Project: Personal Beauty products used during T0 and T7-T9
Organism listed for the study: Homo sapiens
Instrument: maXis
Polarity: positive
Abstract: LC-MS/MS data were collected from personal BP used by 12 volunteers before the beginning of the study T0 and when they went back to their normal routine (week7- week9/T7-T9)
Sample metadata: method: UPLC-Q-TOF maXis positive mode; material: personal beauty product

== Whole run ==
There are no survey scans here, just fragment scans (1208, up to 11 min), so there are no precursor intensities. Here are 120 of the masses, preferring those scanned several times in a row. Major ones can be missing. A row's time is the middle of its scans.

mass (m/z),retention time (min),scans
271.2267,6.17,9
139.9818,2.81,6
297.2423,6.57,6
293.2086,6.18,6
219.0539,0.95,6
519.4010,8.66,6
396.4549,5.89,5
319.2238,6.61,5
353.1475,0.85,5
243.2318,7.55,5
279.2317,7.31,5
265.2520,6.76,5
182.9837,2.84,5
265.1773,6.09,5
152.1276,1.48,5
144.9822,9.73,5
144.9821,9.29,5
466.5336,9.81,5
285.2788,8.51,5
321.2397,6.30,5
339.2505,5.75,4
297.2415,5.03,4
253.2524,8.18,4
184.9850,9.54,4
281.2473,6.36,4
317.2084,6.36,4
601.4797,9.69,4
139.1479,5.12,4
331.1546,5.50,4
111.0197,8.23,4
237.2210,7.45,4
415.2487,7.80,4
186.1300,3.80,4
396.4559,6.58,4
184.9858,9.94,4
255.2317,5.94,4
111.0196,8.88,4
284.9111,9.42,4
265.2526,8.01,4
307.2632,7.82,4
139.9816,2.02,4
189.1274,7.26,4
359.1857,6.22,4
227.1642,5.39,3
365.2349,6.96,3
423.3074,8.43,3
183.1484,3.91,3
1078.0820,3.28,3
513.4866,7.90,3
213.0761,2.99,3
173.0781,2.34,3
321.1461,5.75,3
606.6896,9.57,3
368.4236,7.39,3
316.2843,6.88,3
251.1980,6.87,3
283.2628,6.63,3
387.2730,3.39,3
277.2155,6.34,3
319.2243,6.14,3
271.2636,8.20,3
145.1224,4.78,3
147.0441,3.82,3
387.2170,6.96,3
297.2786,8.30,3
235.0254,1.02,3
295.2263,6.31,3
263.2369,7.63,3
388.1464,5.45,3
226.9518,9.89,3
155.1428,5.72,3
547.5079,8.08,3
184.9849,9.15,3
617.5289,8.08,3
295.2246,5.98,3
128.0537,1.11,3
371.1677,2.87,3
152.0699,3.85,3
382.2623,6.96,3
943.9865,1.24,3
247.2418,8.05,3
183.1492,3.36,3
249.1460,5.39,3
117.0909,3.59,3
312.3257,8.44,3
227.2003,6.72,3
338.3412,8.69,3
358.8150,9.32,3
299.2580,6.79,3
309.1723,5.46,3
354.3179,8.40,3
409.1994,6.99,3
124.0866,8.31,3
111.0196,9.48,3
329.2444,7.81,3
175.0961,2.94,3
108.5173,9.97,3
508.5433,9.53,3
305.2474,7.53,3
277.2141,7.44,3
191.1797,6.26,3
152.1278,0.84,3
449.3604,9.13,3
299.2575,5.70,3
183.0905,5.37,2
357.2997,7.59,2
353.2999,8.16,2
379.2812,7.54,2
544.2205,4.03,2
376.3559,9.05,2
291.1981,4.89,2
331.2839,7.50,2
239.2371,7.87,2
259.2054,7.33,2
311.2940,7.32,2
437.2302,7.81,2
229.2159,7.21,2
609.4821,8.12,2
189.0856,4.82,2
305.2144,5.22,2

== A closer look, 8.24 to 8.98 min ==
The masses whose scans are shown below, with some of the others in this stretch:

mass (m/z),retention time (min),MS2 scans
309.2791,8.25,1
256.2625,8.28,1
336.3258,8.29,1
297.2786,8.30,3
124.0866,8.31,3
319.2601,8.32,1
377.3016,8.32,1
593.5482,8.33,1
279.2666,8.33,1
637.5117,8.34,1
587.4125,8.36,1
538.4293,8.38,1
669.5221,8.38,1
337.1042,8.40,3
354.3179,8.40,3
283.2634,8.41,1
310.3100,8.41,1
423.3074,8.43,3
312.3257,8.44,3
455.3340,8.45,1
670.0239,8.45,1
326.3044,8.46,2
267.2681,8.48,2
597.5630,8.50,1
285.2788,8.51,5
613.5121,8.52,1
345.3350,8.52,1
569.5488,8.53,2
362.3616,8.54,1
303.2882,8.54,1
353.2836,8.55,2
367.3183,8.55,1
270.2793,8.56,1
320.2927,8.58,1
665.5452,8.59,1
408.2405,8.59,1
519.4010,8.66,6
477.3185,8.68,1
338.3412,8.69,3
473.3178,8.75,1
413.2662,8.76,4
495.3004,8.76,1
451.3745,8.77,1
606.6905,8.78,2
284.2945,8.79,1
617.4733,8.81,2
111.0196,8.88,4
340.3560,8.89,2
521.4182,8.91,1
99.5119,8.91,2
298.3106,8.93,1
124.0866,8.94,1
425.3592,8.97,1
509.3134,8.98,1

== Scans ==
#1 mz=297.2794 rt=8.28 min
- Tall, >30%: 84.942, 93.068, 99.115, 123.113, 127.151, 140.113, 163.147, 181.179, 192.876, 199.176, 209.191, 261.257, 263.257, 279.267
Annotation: Ion formula C19H37O2+; adduct and structure open. Much of the strong signal is not assigned to this ion.

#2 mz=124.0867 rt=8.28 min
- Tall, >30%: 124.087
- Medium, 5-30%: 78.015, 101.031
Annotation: Tentative composition C6H10N3+. This scan alone may not settle the call.

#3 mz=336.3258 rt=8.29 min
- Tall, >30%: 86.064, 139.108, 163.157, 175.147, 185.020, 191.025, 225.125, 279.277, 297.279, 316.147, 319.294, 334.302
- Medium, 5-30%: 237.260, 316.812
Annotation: Tentative composition C22H42NO+. This scan alone may not settle the call. Much of the strong signal is not assigned to this ion.

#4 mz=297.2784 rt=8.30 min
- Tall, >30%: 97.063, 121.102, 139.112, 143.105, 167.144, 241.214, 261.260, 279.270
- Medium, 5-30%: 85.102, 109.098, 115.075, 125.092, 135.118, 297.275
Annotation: Ion formula C19H37O2+; adduct and structure open.
Peaks:
- 85.102 C6H13+
- 97.063 C6H9O+
- 115.075 C6H11O2+ (C13H26 lost)
- 121.102 C9H13+
- 139.112 C9H15O+ (C10H22O lost)
- 167.144 C11H19O+ (C8H18O lost)
- 241.214 C15H29O2+ (C4H8 lost)
- 261.260 C19H33+ (2 H2O lost)
- 279.270 C19H35O+ (H2O lost)

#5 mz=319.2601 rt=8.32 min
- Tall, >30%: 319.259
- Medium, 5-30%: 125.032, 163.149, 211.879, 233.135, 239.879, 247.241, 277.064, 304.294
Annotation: Ion formula C19H36NaO2+; adduct and structure open. This ion alone may not settle the call.

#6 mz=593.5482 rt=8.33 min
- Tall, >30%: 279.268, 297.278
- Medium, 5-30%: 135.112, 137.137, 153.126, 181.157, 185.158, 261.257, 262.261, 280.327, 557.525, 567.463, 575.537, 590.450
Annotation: Tentative composition C38H73O4+. Much of the strong signal is not assigned to this ion.

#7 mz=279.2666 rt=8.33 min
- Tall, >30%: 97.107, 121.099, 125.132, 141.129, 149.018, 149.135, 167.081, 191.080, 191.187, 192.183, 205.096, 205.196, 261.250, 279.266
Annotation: Tentative composition C19H35O+. This ion alone may not settle the call. Much of the strong signal is not assigned to this ion.

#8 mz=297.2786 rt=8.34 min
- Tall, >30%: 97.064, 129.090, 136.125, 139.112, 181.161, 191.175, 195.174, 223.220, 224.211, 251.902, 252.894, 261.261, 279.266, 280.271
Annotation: Ion formula C19H37O2+; adduct and structure open. Much of the strong signal is not assigned to this ion.

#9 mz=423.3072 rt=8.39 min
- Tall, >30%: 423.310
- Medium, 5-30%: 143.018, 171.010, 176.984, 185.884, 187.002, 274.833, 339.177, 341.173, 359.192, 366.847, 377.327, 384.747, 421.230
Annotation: Ion formula C23H44NaO5+; adduct and structure open. This ion alone may not settle the call. Much of the strong signal is not assigned to this ion.

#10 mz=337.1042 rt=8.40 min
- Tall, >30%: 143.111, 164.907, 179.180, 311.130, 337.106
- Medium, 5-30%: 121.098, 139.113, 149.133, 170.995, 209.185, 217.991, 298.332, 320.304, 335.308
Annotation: Fragments with one fitting formula: 149.133 C11H17+, 139.113 C9H15O+.

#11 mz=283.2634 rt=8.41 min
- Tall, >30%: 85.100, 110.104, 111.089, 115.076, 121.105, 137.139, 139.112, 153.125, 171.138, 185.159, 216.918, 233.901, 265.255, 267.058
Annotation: Ion formula C18H35O2+; adduct and structure open. Much of the strong signal is not assigned to this ion.

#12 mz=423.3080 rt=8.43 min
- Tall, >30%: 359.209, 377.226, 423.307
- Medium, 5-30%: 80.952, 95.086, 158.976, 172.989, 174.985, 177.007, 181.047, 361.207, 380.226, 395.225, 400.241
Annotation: Tentative composition C23H44NaO5+. This ion alone may not settle the call. Much of the strong signal is not assigned to this ion.

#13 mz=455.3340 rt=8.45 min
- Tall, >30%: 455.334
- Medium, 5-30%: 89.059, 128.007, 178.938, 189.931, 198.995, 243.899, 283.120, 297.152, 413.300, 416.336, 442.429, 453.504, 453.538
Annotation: Tentative composition C24H48NaO6+. This ion alone may not settle the call.

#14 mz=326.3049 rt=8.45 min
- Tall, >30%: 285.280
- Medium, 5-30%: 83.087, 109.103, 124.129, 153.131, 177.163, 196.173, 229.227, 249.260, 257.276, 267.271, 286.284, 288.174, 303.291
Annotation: Tentative composition C20H40NO2+. Much of the strong signal is not assigned to this ion.

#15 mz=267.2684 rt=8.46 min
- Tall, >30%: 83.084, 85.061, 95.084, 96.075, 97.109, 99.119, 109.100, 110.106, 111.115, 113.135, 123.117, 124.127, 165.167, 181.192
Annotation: Ion C18H35O+, likely [M+H]+ of C18H34O; structure open. Much of the strong signal is not assigned to this ion.

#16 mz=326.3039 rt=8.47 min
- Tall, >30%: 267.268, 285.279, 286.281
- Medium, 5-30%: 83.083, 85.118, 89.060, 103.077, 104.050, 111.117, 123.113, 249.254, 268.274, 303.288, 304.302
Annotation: Tentative composition C20H40NO2+.

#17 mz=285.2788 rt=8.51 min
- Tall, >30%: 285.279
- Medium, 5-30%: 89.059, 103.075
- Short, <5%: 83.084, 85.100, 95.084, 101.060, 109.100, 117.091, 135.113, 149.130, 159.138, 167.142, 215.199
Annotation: Ion formula C18H37O2+; adduct and structure open. Class: Fatty Acyls.
Peaks:
- 85.100 C6H13+
- 101.060 C5H9O2+ (C13H28 lost)
- 103.075 C5H11O2+ (C13H26 lost)
- 109.100 C8H13+
- 117.091 C6H13O2+ (C12H24 lost)
- 159.138 C9H19O2+ (C9H18 lost)
- 215.199 C13H27O2+ (C5H10 lost)
- 285.279 C18H37O2+ (precursor)

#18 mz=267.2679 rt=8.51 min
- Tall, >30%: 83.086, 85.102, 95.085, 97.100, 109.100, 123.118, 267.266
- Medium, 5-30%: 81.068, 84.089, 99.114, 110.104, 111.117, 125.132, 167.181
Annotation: Ion formula C18H35O+; adduct and structure open.
Peaks:
- 81.068 C6H9+ (C12H26O lost)
- 83.086 C6H11+ (C12H24O lost)
- 85.102 C6H13+ (C12H22O lost)
- 95.085 C7H11+ (C11H24O lost)
- 97.100 C7H13+ (C11H22O lost)
- 109.100 C8H13+ (C10H22O lost)
- 111.117 C8H15+ (C10H20O lost)
- 123.118 C9H15+ (C9H20O lost)
- 125.132 C9H17+ (C9H18O lost)
- 267.266 C18H35O+ (precursor)

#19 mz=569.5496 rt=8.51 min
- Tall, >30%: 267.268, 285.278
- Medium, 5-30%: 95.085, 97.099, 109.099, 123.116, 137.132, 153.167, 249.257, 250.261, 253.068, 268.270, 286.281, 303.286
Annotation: Tentative composition C36H73O4+. This ion alone may not settle the call.
Peaks:
- 95.085 C7H11+
- 123.116 C9H15+
- 137.132 C10H17+
- 249.257 C18H33+
- 267.268 C18H35O+
- 285.278 C18H37O2+

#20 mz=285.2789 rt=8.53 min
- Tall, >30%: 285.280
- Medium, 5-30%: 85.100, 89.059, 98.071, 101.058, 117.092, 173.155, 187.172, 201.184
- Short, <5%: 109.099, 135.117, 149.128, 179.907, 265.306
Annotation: Tentative composition C18H37O2+.

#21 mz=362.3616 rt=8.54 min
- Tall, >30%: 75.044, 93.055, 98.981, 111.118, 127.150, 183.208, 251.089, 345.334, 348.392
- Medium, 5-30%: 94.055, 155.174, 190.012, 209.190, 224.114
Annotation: Losses from the precursor: NH3 to 345.334. Fragments with one fitting formula: 111.118 C8H15+, 75.044 C3H7O2+.

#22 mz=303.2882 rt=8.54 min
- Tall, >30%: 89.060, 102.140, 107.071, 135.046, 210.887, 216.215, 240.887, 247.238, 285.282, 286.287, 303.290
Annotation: Tentative composition C18H39O3+. This scan alone may not settle the call.

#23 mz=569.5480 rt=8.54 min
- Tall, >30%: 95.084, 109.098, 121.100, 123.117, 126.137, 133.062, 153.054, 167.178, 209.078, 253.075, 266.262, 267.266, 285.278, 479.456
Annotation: Ion formula C36H73O4+; adduct and structure open. This scan alone may not settle the call. Much of the strong signal is not assigned to this ion.

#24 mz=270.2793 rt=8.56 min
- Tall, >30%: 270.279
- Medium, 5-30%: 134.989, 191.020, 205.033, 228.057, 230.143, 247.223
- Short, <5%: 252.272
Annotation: Tentative composition C17H36NO+. This scan alone may not settle the call.

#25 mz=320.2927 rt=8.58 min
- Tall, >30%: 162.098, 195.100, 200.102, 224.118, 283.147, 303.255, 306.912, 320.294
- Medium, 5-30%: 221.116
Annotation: Tentative composition C19H39NNaO+. This ion alone may not settle the call. Much of the strong signal is not assigned to this ion.

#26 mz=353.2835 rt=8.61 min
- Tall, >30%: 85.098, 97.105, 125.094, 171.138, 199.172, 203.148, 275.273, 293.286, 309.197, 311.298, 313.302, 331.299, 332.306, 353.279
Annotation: Unknown.

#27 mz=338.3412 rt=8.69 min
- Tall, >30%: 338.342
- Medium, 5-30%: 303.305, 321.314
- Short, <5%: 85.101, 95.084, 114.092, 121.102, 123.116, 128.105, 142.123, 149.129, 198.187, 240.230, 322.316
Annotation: Ion C22H44NO+, likely [M+H]+ of C22H43NO; structure open.
Peaks:
- 85.101 C6H13+
- 95.084 C7H11+
- 114.092 C6H12NO+
- 121.102 C9H13+
- 123.116 C9H15+
- 142.123 C8H16NO+ (C14H28 lost)
- 198.187 C12H24NO+ (C10H20 lost)
- 303.305 C22H39+ (H2O + NH3 lost)
- 321.314 C22H41O+ (NH3 lost)
- 338.342 C22H44NO+ (precursor)

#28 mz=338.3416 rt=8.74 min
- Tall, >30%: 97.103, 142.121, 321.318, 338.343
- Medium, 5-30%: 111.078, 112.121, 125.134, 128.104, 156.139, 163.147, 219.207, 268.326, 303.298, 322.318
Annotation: Tentative composition C22H44NO+. Much of the strong signal is not assigned to this ion.

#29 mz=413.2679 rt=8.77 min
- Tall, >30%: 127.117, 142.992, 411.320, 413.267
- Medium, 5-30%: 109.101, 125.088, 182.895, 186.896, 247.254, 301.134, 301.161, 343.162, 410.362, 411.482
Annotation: Ion formula C24H38NaO4+; adduct and structure open. This scan alone may not settle the call. Much of the strong signal is not assigned to this ion.

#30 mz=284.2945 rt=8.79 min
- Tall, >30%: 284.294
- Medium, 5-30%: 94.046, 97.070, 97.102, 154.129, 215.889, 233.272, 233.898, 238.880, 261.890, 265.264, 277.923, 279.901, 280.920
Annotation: Tentative composition C18H38NO+.

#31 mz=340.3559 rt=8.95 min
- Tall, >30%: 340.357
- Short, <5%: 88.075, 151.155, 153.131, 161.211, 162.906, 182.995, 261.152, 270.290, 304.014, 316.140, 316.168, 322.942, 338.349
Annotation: Fragments with one fitting formula: 88.075 C4H10NO+.

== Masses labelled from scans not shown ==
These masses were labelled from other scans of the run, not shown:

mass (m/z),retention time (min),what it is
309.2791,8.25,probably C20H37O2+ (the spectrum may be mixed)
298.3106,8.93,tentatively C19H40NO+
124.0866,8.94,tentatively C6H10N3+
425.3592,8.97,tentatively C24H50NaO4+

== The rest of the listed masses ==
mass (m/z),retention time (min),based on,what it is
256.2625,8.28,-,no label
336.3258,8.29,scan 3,tentatively C22H42NO+ (the spectrum may be mixed)
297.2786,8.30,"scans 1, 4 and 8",probably C19H37O2+ (the spectrum may be mixed)
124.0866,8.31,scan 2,tentatively C6H10N3+
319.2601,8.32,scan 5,probably C19H36NaO2+
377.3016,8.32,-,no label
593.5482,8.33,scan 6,tentatively C38H73O4+ (the spectrum may be mixed)
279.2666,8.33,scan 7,tentatively C19H35O+ (the spectrum may be mixed)
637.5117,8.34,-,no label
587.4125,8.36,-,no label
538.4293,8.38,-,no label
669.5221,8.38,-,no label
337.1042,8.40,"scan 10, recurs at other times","no label (perhaps background, or a peak's tail)"
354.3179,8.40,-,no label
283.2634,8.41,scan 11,probably C18H35O2+ (the spectrum may be mixed)
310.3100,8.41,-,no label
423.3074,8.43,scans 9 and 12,probably C23H44NaO5+ (the spectrum may be mixed)
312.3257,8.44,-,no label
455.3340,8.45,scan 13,tentatively C24H48NaO6+
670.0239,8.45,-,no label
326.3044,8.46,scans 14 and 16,tentatively C20H40NO2+ (the spectrum may be mixed)
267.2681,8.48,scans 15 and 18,probably C18H34O [M+H]+ (the spectrum may be mixed)
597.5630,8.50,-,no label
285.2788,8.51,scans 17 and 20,C18H37O2+
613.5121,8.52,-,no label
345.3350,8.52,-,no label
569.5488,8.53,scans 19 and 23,tentatively C36H73O4+
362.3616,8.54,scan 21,no label
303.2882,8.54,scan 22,tentatively C18H39O3+
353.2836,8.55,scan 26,no label
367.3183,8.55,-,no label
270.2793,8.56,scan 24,tentatively C17H36NO+
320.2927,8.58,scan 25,tentatively C19H39NNaO+ (the spectrum may be mixed)
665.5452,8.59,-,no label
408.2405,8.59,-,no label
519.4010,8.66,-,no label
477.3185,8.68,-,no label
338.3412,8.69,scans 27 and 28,probably C22H43NO [M+H]+
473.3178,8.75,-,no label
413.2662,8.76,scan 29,probably C24H38NaO4+ (the spectrum may be mixed)
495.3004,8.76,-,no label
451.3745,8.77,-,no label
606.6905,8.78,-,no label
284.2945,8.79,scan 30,tentatively C18H38NO+
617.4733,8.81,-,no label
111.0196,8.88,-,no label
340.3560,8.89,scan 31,no label
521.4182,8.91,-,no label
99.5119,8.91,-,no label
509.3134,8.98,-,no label